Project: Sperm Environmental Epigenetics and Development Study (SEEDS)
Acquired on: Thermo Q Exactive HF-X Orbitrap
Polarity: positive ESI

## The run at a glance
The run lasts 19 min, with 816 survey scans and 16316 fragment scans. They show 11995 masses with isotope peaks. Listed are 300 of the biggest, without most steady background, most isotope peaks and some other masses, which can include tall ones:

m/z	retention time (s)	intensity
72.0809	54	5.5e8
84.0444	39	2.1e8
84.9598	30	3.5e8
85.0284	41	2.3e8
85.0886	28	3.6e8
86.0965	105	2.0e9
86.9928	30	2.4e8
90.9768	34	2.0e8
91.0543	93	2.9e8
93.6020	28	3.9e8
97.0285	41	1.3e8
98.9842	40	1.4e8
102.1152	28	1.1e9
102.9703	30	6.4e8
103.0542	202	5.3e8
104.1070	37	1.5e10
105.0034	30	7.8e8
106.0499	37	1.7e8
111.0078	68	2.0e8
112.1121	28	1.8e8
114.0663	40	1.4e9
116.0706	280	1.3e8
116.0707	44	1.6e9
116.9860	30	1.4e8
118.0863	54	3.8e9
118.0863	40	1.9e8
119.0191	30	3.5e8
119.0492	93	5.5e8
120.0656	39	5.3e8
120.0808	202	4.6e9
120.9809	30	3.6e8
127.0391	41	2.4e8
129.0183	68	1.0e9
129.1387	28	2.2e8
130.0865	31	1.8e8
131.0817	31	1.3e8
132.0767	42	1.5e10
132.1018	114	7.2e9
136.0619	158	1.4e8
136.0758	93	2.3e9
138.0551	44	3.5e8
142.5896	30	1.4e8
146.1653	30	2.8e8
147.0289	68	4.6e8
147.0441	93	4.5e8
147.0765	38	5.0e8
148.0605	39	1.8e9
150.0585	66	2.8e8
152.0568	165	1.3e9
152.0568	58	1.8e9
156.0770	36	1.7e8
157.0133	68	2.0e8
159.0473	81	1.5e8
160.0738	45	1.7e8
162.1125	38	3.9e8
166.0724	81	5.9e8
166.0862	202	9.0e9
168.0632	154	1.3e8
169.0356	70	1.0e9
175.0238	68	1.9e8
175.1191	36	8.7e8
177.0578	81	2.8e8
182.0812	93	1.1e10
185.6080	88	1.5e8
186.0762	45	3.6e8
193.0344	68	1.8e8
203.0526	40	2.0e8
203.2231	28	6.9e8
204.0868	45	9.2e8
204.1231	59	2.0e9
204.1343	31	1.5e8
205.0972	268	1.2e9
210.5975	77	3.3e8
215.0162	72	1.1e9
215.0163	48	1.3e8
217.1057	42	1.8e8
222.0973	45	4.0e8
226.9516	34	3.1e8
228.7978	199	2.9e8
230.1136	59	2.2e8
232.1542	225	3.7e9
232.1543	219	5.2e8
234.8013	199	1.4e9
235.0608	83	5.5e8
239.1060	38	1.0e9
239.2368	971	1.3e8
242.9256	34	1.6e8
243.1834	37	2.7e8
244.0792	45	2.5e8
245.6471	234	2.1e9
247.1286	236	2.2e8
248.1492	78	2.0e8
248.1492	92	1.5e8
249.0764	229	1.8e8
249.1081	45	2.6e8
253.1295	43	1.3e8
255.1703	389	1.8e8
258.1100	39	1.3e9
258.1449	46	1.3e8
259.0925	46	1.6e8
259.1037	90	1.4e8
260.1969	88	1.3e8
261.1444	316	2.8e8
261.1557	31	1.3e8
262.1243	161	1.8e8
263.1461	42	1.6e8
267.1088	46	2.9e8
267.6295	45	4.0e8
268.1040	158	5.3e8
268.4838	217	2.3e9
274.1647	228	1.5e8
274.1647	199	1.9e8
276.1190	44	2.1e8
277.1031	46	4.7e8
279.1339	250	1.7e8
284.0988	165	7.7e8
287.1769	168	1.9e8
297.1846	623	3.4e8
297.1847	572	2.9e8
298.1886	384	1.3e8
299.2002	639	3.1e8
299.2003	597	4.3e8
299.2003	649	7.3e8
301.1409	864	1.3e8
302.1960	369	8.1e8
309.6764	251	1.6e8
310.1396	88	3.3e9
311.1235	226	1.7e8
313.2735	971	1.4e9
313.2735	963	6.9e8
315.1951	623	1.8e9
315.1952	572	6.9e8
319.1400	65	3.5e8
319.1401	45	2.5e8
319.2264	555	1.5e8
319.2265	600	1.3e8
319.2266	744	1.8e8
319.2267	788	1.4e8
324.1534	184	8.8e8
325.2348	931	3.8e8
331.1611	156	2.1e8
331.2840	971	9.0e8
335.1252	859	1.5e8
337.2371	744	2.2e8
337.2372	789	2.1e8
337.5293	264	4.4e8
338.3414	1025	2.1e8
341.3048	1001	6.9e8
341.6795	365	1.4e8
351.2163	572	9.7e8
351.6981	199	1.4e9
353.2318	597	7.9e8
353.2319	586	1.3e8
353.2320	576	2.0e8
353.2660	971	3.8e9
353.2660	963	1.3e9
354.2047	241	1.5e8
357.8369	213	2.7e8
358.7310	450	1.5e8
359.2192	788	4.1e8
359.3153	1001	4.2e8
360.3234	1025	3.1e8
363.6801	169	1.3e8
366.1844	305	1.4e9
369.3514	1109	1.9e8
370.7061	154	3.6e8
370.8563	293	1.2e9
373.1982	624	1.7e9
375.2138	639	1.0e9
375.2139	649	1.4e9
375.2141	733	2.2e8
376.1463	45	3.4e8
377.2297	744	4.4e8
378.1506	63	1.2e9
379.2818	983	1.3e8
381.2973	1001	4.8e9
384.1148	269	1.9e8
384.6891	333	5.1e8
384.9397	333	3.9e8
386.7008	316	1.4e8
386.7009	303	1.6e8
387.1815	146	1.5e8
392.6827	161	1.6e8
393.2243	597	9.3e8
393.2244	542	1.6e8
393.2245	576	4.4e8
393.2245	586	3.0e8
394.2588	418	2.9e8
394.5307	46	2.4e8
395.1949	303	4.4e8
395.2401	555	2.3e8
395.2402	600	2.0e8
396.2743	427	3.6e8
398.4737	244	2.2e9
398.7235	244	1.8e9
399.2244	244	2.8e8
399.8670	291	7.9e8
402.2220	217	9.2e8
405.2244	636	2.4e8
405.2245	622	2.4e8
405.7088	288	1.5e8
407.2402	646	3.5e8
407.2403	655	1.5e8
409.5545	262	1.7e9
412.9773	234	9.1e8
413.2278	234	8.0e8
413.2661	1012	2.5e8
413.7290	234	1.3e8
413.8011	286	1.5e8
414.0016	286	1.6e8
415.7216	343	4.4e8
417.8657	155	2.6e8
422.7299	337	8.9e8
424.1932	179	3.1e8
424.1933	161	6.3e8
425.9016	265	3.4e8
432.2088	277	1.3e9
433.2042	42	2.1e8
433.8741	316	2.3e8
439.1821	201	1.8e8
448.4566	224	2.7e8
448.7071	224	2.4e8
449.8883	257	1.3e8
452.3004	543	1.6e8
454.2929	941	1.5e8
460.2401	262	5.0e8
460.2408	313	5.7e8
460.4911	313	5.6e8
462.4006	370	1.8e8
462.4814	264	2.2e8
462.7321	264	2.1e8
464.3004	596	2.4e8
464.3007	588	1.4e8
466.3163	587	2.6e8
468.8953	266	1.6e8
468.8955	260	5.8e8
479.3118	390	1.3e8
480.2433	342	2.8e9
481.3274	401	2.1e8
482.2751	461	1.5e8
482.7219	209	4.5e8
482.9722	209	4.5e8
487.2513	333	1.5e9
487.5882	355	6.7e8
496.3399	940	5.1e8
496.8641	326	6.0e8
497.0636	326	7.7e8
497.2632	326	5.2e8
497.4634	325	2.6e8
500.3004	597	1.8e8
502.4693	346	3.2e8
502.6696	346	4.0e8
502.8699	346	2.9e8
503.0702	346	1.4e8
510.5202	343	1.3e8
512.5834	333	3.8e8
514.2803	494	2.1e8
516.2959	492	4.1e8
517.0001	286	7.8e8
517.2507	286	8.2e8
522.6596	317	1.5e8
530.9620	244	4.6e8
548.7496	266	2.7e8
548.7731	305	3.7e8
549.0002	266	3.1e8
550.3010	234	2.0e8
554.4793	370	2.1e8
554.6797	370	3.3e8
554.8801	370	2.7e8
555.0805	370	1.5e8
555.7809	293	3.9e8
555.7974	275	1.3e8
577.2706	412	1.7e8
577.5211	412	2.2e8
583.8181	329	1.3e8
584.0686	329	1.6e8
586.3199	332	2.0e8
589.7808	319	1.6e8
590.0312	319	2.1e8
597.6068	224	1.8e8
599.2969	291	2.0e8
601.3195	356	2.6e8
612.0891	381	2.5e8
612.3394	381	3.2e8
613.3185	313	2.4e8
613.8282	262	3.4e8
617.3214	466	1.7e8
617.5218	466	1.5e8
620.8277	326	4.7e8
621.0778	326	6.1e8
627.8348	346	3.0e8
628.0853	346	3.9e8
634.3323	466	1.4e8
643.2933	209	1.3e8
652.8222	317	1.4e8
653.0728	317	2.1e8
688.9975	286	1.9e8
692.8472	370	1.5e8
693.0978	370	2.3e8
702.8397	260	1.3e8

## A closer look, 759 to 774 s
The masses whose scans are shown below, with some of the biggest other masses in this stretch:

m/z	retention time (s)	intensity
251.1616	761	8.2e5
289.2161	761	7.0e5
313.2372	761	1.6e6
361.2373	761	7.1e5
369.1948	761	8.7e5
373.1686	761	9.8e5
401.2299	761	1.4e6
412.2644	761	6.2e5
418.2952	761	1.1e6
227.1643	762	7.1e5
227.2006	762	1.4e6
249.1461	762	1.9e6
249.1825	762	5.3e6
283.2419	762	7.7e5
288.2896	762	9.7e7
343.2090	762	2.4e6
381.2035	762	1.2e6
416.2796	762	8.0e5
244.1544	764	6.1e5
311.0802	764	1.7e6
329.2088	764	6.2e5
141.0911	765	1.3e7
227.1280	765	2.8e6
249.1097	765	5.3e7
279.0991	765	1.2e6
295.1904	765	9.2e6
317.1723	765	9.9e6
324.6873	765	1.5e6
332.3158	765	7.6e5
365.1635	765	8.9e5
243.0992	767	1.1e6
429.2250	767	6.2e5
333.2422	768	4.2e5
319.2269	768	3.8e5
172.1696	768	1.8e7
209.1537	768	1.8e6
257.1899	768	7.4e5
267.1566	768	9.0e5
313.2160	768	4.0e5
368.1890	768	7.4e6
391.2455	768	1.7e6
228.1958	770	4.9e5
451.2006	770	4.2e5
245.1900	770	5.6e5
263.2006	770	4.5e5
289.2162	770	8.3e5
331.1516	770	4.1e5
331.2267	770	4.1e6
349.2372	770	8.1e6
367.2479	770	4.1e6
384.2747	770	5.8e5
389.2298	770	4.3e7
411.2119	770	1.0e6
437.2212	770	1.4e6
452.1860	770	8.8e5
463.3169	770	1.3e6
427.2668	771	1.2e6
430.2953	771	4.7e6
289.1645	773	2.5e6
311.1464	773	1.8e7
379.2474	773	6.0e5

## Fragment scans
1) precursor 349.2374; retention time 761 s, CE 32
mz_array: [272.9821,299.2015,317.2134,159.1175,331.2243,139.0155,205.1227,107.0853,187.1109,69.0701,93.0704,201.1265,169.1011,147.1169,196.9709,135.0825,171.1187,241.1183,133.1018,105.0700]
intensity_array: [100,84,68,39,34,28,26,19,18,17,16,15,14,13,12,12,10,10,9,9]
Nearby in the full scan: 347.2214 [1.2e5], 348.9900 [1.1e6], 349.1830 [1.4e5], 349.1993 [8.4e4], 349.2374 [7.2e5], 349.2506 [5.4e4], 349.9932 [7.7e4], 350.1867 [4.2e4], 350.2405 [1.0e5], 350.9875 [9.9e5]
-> Tentative composition C21H33O4+. The spectrum may be mixed.

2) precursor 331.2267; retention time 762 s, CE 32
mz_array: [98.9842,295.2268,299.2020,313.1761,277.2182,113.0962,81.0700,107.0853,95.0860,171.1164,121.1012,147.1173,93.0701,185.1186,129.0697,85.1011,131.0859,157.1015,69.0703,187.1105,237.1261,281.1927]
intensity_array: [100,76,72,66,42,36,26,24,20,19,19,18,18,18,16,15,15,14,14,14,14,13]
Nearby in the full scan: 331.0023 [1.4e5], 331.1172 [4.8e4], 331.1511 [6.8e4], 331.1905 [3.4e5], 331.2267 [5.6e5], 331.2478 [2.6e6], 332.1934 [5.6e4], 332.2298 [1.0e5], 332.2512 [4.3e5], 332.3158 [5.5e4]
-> The ion is C21H31O3+. The spectrum may be mixed.

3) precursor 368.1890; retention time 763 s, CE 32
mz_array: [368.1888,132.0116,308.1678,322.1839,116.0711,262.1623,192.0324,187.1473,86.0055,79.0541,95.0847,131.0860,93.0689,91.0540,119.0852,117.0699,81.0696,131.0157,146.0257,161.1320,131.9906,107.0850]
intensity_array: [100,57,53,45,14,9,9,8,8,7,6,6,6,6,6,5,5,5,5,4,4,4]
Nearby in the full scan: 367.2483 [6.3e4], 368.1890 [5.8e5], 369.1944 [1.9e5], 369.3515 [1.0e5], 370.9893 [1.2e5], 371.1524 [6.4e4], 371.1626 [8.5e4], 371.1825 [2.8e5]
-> C19H30NO4S+; most likely C19H29NO4S as [M+H]+. No structure assigned. (p = 0.90).
Peaks: 368.1888: precursor; 322.1839: C18H28NO2S+ (CH2O2 lost); 308.1678: C17H26NO2S+ (C2H4O2 lost); 262.1623: C16H24NS+; 192.0324: C6H10NO4S+; 161.1320: C12H17+; 132.0116: C4H6NO2S+; 131.0860: C10H11+; 131.0157: C5H7O2S+; 119.0852: C9H11+; 117.0699: C9H9+; 116.0711: C5H10NO2+; 107.0850: C8H11+; 95.0847: C7H11+; 91.0540: C7H7+; 86.0055: C3H4NS+; 81.0696: C6H9+; 79.0541: C6H7+

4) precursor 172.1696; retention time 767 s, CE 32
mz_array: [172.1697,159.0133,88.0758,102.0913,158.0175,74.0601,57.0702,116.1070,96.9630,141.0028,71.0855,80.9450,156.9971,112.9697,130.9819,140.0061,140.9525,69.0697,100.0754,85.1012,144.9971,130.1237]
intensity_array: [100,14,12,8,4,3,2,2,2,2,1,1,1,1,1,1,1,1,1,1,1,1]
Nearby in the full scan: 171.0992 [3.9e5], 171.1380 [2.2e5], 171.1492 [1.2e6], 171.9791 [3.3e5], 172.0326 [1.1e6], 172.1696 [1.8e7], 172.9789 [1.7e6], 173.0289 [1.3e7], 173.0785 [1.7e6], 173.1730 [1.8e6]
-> The ion is C10H22NO+. (p = 1.00).
Peaks: 172.1697: precursor; 116.1070: C6H14NO+ (C4H8 lost); 102.0913: C5H12NO+ (C5H10 lost); 88.0758: C4H10NO+ (C6H12 lost); 74.0601: C3H8NO+ (C7H14 lost); 71.0855: C5H11+; 57.0702: C4H9+

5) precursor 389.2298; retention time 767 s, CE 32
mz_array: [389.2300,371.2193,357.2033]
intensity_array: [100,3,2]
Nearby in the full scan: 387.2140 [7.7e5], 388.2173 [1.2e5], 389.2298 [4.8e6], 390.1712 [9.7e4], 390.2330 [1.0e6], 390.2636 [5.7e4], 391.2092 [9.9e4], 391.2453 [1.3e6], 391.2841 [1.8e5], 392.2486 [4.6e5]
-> Tentative composition C21H34NaO5+. (p = 0.89).
Peaks: 389.2300: precursor; 371.2193: C21H32NaO4+ (H2O lost); 357.2033: C20H30NaO4+ (CH4O lost)
Chance of each structure for C21H34O5 [M+Na]+: Prostaglandin E2 methyl ester, CCCCCC(O)C=CC1C(O)CC(=O)C1CC=CCCCC(=O)OC (0.08); Arbaprostil, CCCCCC(C)(O)C=CC1C(O)CC(=O)C1CC=CCCCC(=O)O (0.06); none of these (0.86)

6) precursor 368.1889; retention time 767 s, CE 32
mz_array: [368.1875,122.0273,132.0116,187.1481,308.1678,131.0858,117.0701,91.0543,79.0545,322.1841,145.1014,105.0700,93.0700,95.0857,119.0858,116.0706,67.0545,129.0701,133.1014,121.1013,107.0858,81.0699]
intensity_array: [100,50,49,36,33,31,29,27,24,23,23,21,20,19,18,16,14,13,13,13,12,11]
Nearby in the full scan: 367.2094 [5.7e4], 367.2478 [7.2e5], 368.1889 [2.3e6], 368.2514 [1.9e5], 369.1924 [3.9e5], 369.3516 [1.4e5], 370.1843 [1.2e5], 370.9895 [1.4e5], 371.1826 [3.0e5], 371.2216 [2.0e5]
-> C19H30NO4S+; most likely C19H29NO4S as [M+H]+. No structure assigned. (p = 0.80).
Peaks: 368.1875: precursor; 322.1841: C18H28NO2S+ (CH2O2 lost); 308.1678: C17H26NO2S+ (C2H4O2 lost); 187.1481: C14H19+; 145.1014: C11H13+; 133.1014: C10H13+; 132.0116: C4H6NO2S+; 131.0858: C10H11+; 129.0701: C10H9+; 122.0273: C3H8NO2S+; 121.1013: C9H13+; 119.0858: C9H11+; 117.0701: C9H9+; 116.0706: C5H10NO2+; 107.0858: C8H11+; 105.0700: C8H9+; 95.0857: C7H11+; 93.0700: C7H9+; 91.0543: C7H7+; 81.0699: C6H9+; 79.0545: C6H7+; 67.0545: C5H7+

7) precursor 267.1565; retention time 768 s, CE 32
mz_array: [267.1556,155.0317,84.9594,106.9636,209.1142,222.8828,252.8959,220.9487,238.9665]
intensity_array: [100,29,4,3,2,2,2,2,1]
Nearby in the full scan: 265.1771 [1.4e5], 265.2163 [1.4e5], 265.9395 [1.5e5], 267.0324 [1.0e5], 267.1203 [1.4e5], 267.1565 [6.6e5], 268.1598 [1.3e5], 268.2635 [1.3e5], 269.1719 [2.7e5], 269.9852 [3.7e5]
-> Tentative composition C13H24NaO4+. (p = 0.74).
Peaks: 267.1556: precursor; 209.1142: C10H18NaO3+ (C3H6O lost); 155.0317: C5H8NaO4+

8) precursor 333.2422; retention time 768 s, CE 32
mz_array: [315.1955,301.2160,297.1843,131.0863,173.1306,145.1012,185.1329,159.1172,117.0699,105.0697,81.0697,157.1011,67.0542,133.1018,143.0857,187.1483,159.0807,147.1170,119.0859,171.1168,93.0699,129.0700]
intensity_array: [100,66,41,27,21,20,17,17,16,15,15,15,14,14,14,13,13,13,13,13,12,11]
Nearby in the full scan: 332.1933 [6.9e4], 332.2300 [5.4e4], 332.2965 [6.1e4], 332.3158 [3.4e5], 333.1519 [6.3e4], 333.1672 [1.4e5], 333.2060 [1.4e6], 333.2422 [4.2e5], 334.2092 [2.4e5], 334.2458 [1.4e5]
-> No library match. No formula scored well. Losses from the precursor: CH4O to 301.2160. Small ions: 171.1168 C13H15+, 159.1172 C12H15+, 157.1011 C12H13+, 147.1170 C11H15+, 145.1012 C11H13+, 143.0857 C11H11+, 133.1018 C10H13+, 129.0700 C10H9+, 119.0859 C9H11+, 117.0699 C9H9+, 105.0697 C8H9+, 93.0699 C7H9+, 81.0697 C6H9+, 67.0542 C5H7+. The spectrum may be mixed.

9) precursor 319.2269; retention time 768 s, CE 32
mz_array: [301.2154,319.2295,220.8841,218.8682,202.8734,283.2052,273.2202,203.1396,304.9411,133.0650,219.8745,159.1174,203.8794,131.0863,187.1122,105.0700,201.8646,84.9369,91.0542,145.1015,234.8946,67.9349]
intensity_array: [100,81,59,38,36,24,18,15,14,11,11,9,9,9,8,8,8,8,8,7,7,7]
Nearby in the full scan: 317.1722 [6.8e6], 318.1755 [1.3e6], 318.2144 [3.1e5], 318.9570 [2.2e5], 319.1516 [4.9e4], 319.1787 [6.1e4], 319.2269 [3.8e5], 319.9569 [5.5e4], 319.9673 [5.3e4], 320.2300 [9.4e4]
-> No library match. No formula scored well. Losses from the precursor: H2O to 301.2154. Small ions: 159.1174 C12H15+, 145.1015 C11H13+, 105.0700 C8H9+, 91.0542 C7H7+. The spectrum may be mixed.

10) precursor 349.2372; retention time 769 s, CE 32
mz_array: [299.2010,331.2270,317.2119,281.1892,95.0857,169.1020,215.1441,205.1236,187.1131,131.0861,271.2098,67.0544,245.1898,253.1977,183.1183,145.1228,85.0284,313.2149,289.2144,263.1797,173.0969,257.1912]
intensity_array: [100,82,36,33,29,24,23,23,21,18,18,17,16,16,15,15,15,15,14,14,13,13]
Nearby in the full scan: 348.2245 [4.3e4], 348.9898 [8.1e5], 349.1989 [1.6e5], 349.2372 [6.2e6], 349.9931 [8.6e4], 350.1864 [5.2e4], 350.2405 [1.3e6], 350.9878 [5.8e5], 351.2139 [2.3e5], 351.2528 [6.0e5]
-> The ion is C21H33O4+. (p = 1.00).
Peaks: 331.2270: C21H31O3+ (H2O lost); 317.2119: C20H29O3+ (CH4O lost); 299.2010: C20H27O2+; 281.1892: C20H25O+; 263.1797: C20H23+; 245.1898: C17H25O+; 215.1441: C15H19O+; 173.0969: C12H13O+; 169.1020: C13H13+; 145.1228: C8H17O2+; 131.0861: C10H11+; 95.0857: C7H11+; 85.0284: C4H5O2+; 67.0544: C5H7+

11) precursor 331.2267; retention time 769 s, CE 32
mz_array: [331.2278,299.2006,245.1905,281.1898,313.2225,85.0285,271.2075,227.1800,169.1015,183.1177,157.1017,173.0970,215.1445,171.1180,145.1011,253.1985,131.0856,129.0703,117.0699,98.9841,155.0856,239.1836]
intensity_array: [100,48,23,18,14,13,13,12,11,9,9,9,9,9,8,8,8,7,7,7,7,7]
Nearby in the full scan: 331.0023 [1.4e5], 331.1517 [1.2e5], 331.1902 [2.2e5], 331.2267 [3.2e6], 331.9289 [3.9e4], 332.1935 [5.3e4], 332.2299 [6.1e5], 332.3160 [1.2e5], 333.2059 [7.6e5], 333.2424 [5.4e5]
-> The ion is C21H31O3+. (p = 1.00).
Peaks: 331.2278: precursor; 299.2006: C20H27O2+ (CH4O lost); 281.1898: C20H25O+; 245.1905: C17H25O+ (C4H6O2 lost); 227.1800: C17H23+; 183.1177: C14H15+; 173.0970: C12H13O+; 171.1180: C13H15+; 169.1015: C13H13+; 157.1017: C12H13+; 155.0856: C12H11+; 145.1011: C11H13+; 131.0856: C10H11+; 129.0703: C10H9+; 117.0699: C9H9+; 85.0285: C4H5O2+

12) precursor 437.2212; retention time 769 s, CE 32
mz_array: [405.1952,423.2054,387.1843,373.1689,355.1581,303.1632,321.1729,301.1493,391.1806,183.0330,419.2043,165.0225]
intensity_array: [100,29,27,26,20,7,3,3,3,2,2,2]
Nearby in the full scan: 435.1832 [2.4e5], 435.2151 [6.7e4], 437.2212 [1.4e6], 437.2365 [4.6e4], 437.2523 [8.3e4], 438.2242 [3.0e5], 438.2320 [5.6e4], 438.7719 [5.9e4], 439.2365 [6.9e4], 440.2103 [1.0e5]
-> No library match. Tentative formulas, best first: C21H33N4O4S+ 0.09. Losses from the precursor: CH4O to 405.1952.

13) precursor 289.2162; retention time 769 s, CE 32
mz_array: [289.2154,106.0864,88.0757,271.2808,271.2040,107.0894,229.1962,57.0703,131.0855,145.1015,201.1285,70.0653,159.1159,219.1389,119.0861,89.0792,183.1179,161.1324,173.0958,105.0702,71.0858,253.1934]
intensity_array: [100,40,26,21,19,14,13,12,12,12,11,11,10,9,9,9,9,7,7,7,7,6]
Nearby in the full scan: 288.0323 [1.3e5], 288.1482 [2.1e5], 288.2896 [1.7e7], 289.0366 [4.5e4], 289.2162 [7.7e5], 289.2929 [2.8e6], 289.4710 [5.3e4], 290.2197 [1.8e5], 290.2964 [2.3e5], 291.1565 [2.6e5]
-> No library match. No formula scored well. Losses from the precursor: C2H4O2 to 229.1962. Small ions: 161.1324 C12H17+, 145.1015 C11H13+, 131.0855 C10H11+, 119.0861 C9H11+, 105.0702 C8H9+, 88.0757 C4H10NO+, 71.0858 C5H11+, 70.0653 C4H8N+, 57.0703 C4H9+. Possible markers: 70.0653 (proline immonium). The spectrum may be mixed.

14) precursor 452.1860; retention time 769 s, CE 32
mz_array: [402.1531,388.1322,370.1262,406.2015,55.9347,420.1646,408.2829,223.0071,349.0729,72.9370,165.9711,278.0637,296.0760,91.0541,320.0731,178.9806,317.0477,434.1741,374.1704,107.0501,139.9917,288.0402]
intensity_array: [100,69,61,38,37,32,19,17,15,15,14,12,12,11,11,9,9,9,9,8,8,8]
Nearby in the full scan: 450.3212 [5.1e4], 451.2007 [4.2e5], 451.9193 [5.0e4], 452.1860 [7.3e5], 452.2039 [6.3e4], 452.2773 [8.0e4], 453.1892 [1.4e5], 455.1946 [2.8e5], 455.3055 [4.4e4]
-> Likely iron adduct ion: FeC17H37N4O4Cl+. A better scan would help confirm this. (p = 0.74)

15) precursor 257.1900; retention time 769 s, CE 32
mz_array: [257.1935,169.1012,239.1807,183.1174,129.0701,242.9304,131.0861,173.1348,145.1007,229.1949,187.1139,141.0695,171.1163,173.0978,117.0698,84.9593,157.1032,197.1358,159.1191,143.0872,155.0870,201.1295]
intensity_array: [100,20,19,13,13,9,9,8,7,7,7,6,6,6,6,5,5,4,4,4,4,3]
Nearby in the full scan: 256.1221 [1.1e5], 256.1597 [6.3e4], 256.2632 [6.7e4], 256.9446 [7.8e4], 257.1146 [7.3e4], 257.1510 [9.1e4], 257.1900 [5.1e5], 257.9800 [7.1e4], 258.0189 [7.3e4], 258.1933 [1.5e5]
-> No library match. No formula scored well. Losses from the precursor: H2O to 239.1807, CO to 229.1949. Small ions: 171.1163 C13H15+, 169.1012 C13H13+, 145.1007 C11H13+, 141.0695 C11H9+, 131.0861 C10H11+, 129.0701 C10H9+, 117.0698 C9H9+.

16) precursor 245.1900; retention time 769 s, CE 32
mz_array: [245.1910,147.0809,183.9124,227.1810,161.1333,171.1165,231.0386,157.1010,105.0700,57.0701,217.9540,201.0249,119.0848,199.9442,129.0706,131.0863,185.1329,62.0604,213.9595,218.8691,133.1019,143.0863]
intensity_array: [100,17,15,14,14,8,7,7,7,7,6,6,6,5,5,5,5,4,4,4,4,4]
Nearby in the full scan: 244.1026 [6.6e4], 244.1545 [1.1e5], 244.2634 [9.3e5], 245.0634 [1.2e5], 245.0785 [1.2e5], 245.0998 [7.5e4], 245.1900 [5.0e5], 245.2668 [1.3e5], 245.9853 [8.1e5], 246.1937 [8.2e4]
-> Elutes with scan 11, whose fragments include this mass, so it may be a piece broken off in the ion source. From this scan alone: The ion is C17H25O+. (p = 0.99).
Peaks: 245.1910: precursor; 185.1329: C14H17+ (C3H8O lost); 171.1165: C13H15+ (C4H10O lost); 161.1333: C12H17+ (C5H8O lost); 157.1010: C12H13+ (C5H12O lost); 147.0809: C10H11O+ (C7H14 lost); 143.0863: C11H11+; 133.1019: C10H13+; 131.0863: C10H11+; 129.0706: C10H9+; 119.0848: C9H11+; 105.0700: C8H9+; 57.0701: C4H9+

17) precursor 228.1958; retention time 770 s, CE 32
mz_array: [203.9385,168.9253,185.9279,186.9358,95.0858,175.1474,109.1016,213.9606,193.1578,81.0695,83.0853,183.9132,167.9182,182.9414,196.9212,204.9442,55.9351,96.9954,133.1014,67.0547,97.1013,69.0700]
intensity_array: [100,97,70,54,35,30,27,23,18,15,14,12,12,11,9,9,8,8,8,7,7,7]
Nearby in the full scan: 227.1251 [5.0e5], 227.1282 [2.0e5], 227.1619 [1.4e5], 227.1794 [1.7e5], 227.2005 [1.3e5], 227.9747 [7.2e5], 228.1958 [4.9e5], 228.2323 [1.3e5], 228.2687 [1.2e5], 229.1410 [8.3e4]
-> Tentative composition C13H26NO2+. This spectrum alone may not be enough to confirm it. Much of the strong signal is not assigned to this ion. The spectrum may be mixed.

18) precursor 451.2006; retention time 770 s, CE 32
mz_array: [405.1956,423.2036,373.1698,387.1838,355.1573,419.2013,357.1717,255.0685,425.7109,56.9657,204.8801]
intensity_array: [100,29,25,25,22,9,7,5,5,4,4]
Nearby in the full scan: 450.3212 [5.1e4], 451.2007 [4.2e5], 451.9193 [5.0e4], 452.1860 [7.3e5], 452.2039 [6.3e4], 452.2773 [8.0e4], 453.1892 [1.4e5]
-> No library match. Tentative formulas, best first: C29H27N2O3+ 0.21; C21H31N4O5S+ 0.11. Losses from the precursor: CH2O2 to 405.1956, CH2O2 + H2O to 387.1838.

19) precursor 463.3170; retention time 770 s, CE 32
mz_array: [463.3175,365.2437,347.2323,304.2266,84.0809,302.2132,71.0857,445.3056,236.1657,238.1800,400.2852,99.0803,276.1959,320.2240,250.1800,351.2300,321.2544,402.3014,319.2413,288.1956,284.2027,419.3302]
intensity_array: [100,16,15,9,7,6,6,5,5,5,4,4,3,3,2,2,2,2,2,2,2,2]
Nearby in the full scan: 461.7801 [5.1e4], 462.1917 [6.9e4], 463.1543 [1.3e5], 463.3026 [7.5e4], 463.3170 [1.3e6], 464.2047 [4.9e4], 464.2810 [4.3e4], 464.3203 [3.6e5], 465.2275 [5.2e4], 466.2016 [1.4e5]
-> Tentative composition C26H43N2O5+. (p = 0.56).
Peaks: 463.3175: precursor; 445.3056: C26H41N2O4+ (H2O lost); 402.3014: C25H40NO3+ (CH3NO2 lost); 400.2852: C25H38NO3+ (CH5NO2 lost); 365.2437: C20H33N2O4+ (C6H10O lost); 347.2323: C20H31N2O3+; 321.2544: C19H33N2O2+; 319.2413: C24H31+; 304.2266: C19H30NO2+; 288.1956: C18H26NO2+; 276.1959: C17H26NO2+; 250.1800: C15H24NO2+; 238.1800: C14H24NO2+; 236.1657: C14H22NO2+; 99.0803: C6H11O+; 84.0809: C5H10N+; 71.0857: C5H11+

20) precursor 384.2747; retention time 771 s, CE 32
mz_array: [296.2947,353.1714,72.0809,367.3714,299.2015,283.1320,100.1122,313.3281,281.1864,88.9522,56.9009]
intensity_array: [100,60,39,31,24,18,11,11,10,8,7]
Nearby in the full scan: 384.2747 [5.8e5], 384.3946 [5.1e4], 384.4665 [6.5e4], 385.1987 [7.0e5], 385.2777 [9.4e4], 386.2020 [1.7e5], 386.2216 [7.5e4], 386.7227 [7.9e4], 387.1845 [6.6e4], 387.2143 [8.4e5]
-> Comes out with scan 5, and together they fit one molecule, C21H34O5, as [M+Na]+ there and [M+NH4]+ here. So this ion is probably C21H38NO5+.
Peaks: 299.2015: C20H27O2+; 296.2947: C19H38NO+ (C2O4 lost); 100.1122: C6H14N+; 72.0809: C4H10N+

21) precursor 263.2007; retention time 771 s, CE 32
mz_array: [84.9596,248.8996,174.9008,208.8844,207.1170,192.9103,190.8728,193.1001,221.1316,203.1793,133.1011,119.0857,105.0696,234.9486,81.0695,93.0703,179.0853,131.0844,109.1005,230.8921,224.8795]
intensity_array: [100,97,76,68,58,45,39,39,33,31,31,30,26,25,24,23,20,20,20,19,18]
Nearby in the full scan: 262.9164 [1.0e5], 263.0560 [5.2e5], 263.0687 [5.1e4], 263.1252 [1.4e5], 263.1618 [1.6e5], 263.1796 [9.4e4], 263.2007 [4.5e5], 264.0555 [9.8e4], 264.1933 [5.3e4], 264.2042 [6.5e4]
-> Tentative composition C17H27O2+. This ion alone may not settle the call. The spectrum may be mixed.

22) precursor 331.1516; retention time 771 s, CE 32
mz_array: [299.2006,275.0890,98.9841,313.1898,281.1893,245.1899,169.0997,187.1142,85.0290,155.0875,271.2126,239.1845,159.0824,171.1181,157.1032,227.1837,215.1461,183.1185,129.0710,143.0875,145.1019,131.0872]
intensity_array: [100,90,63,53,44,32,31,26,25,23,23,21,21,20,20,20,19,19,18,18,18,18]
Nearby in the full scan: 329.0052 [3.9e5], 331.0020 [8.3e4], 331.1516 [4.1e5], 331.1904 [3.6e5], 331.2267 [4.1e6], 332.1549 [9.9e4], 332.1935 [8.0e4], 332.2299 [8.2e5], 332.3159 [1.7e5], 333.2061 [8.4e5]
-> Tentative composition C17H24NaO5+. The spectrum may be mixed.

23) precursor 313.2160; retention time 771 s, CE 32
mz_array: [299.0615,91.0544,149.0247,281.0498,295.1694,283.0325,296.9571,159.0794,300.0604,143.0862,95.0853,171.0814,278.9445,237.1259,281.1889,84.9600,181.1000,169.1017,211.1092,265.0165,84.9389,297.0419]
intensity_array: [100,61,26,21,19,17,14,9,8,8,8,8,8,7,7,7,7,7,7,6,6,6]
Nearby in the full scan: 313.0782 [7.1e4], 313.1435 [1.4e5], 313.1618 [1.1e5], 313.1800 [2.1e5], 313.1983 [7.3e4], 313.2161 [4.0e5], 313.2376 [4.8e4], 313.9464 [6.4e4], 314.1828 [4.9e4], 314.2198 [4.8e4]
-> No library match. No formula scored well. Small ions: 169.1017 C13H13+, 143.0862 C11H11+, 95.0853 C7H11+, 91.0544 C7H7+. Possible markers: 91.0544 (benzyl or tropylium). The spectrum may be mixed.

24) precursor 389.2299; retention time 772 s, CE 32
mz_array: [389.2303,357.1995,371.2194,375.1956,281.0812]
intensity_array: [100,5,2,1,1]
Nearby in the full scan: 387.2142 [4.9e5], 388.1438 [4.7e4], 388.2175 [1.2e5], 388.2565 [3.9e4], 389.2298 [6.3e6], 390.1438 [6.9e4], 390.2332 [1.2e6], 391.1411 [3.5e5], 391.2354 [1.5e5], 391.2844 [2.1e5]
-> Tentative composition C21H34NaO5+. A better scan would help confirm this.

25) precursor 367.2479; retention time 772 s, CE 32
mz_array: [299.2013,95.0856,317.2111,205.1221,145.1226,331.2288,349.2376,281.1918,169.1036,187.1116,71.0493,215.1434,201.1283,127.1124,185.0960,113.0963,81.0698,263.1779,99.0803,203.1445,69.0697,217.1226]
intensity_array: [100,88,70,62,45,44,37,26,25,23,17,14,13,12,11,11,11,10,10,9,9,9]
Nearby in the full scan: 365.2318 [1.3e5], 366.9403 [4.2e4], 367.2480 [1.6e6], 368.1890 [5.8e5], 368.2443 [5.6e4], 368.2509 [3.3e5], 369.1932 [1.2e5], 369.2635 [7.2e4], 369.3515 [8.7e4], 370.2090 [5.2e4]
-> Appears at about the same time as scan 5, and together they fit one molecule, C21H34O5, as [M+Na]+ there and [M+H]+ here. The ion is then C21H35O5+.
Peaks: 349.2376: C21H33O4+ (H2O lost); 317.2111: C20H29O3+; 299.2013: C20H27O2+; 205.1221: C13H17O2+; 201.1283: C14H17O+; 187.1116: C13H15O+; 185.0960: C13H13O+; 145.1226: C8H17O2+; 127.1124: C8H15O+; 113.0963: C7H13O+; 99.0803: C6H11O+; 95.0856: C7H11+; 81.0698: C6H9+; 71.0493: C4H7O+; 69.0697: C5H9+

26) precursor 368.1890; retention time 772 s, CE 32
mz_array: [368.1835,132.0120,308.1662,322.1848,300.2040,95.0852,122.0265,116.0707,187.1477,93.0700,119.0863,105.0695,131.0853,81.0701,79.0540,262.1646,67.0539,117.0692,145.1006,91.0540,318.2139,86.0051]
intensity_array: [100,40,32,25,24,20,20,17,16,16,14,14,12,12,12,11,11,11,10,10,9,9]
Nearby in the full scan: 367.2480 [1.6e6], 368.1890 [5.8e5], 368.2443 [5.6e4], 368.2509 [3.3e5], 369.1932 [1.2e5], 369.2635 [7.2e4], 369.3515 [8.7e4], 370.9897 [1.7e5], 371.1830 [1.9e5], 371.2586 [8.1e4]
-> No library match. No formula scored well. Losses from the precursor: CH2O2 to 322.1848. Small ions: 131.0853 C10H11+, 116.0707 C5H10NO2+, 105.0695 C8H9+, 95.0852 C7H11+, 93.0700 C7H9+, 91.0540 C7H7+, 81.0701 C6H9+, 79.0540 C6H7+, 67.0539 C5H7+. Possible markers: 91.0540 (benzyl or tropylium).

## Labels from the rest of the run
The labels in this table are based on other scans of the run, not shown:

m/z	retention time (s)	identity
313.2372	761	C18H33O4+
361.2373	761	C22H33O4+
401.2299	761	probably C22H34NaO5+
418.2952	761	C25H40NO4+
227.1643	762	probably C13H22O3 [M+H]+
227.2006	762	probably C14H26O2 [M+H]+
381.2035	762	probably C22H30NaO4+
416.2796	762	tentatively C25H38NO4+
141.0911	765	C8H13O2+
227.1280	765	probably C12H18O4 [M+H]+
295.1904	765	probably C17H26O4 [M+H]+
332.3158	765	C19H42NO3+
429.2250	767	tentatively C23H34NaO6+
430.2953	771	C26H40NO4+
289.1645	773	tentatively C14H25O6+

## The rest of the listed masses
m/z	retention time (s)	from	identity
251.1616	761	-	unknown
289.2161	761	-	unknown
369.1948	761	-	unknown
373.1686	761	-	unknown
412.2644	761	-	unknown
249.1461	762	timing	probably [M+Na]+ of the molecule that gives 227.1643 (C13H22O3)
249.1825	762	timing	probably [M+Na]+ of the molecule that gives 227.2006 (C14H26O2)
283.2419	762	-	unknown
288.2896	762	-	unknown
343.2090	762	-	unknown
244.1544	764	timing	probably [M+NH4]+ of the molecule that gives 227.1280 (C12H18O4)
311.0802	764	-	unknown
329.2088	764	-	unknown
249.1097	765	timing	probably [M+Na]+ of the molecule that gives 227.1280 (C12H18O4)
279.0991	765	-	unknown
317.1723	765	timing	probably [M+Na]+ of the molecule that gives 295.1904 (C17H26O4)
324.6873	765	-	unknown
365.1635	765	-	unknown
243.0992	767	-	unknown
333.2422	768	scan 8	unknown
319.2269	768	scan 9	unknown
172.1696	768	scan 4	C10H22NO+
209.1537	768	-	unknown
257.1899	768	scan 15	unknown
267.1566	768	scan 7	tentatively C13H24NaO4+
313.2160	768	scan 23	unknown
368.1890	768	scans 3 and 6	probably C19H29NO4S [M+H]+
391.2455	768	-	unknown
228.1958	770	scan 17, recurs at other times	tentatively C13H26NO2+ (the spectrum may be mixed) (perhaps background, or a peak's tail)
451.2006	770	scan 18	unknown
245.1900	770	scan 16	C17H25O+
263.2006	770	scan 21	tentatively C17H27O2+ (the spectrum may be mixed)
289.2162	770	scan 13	unknown
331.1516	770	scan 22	tentatively C17H24NaO5+ (the spectrum may be mixed)
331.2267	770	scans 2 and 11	probably C21H31O3+ (the spectrum may be mixed)
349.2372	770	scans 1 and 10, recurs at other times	tentatively C21H33O4+ (the spectrum may be mixed) (perhaps background, or a peak's tail)
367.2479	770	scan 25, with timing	probably [M+H]+ of the molecule that gives 389.2298 (tentatively C21H34O5)
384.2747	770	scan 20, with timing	probably [M+NH4]+ of the molecule that gives 389.2298 (tentatively C21H34O5)
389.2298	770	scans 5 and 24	tentatively C21H34NaO5+, which with 367.2479, 384.2747 and 411.2119 fits [M+Na]+ of C21H34O5
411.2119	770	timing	probably [M+2Na-H]+ of the molecule that gives 389.2298 (tentatively C21H34O5)
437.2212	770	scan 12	unknown
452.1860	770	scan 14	probably an iron adduct ion
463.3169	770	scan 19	tentatively C26H43N2O5+
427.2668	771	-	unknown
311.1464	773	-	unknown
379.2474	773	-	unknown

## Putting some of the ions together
- At 762 s, 2 masses probably come from one molecule, C14H26O2: 227.2006 [M+H]+ and 249.1825 [M+Na]+.
- At 762 s, 2 masses probably come from one molecule, C13H22O3: 227.1643 [M+H]+ and 249.1461 [M+Na]+.
- At 765 s, 2 masses probably come from one molecule, C17H26O4: 295.1904 [M+H]+ and 317.1723 [M+Na]+.
- At 765 s, 3 masses probably come from one molecule, C12H18O4: 227.1280 [M+H]+, 249.1097 [M+Na]+ and 244.1544 [M+NH4]+.
- At 770 s, 4 masses probably come from one molecule, C21H34O5: 389.2298 [M+Na]+, 367.2479 [M+H]+, 384.2747 [M+NH4]+ and 411.2119 [M+2Na-H]+.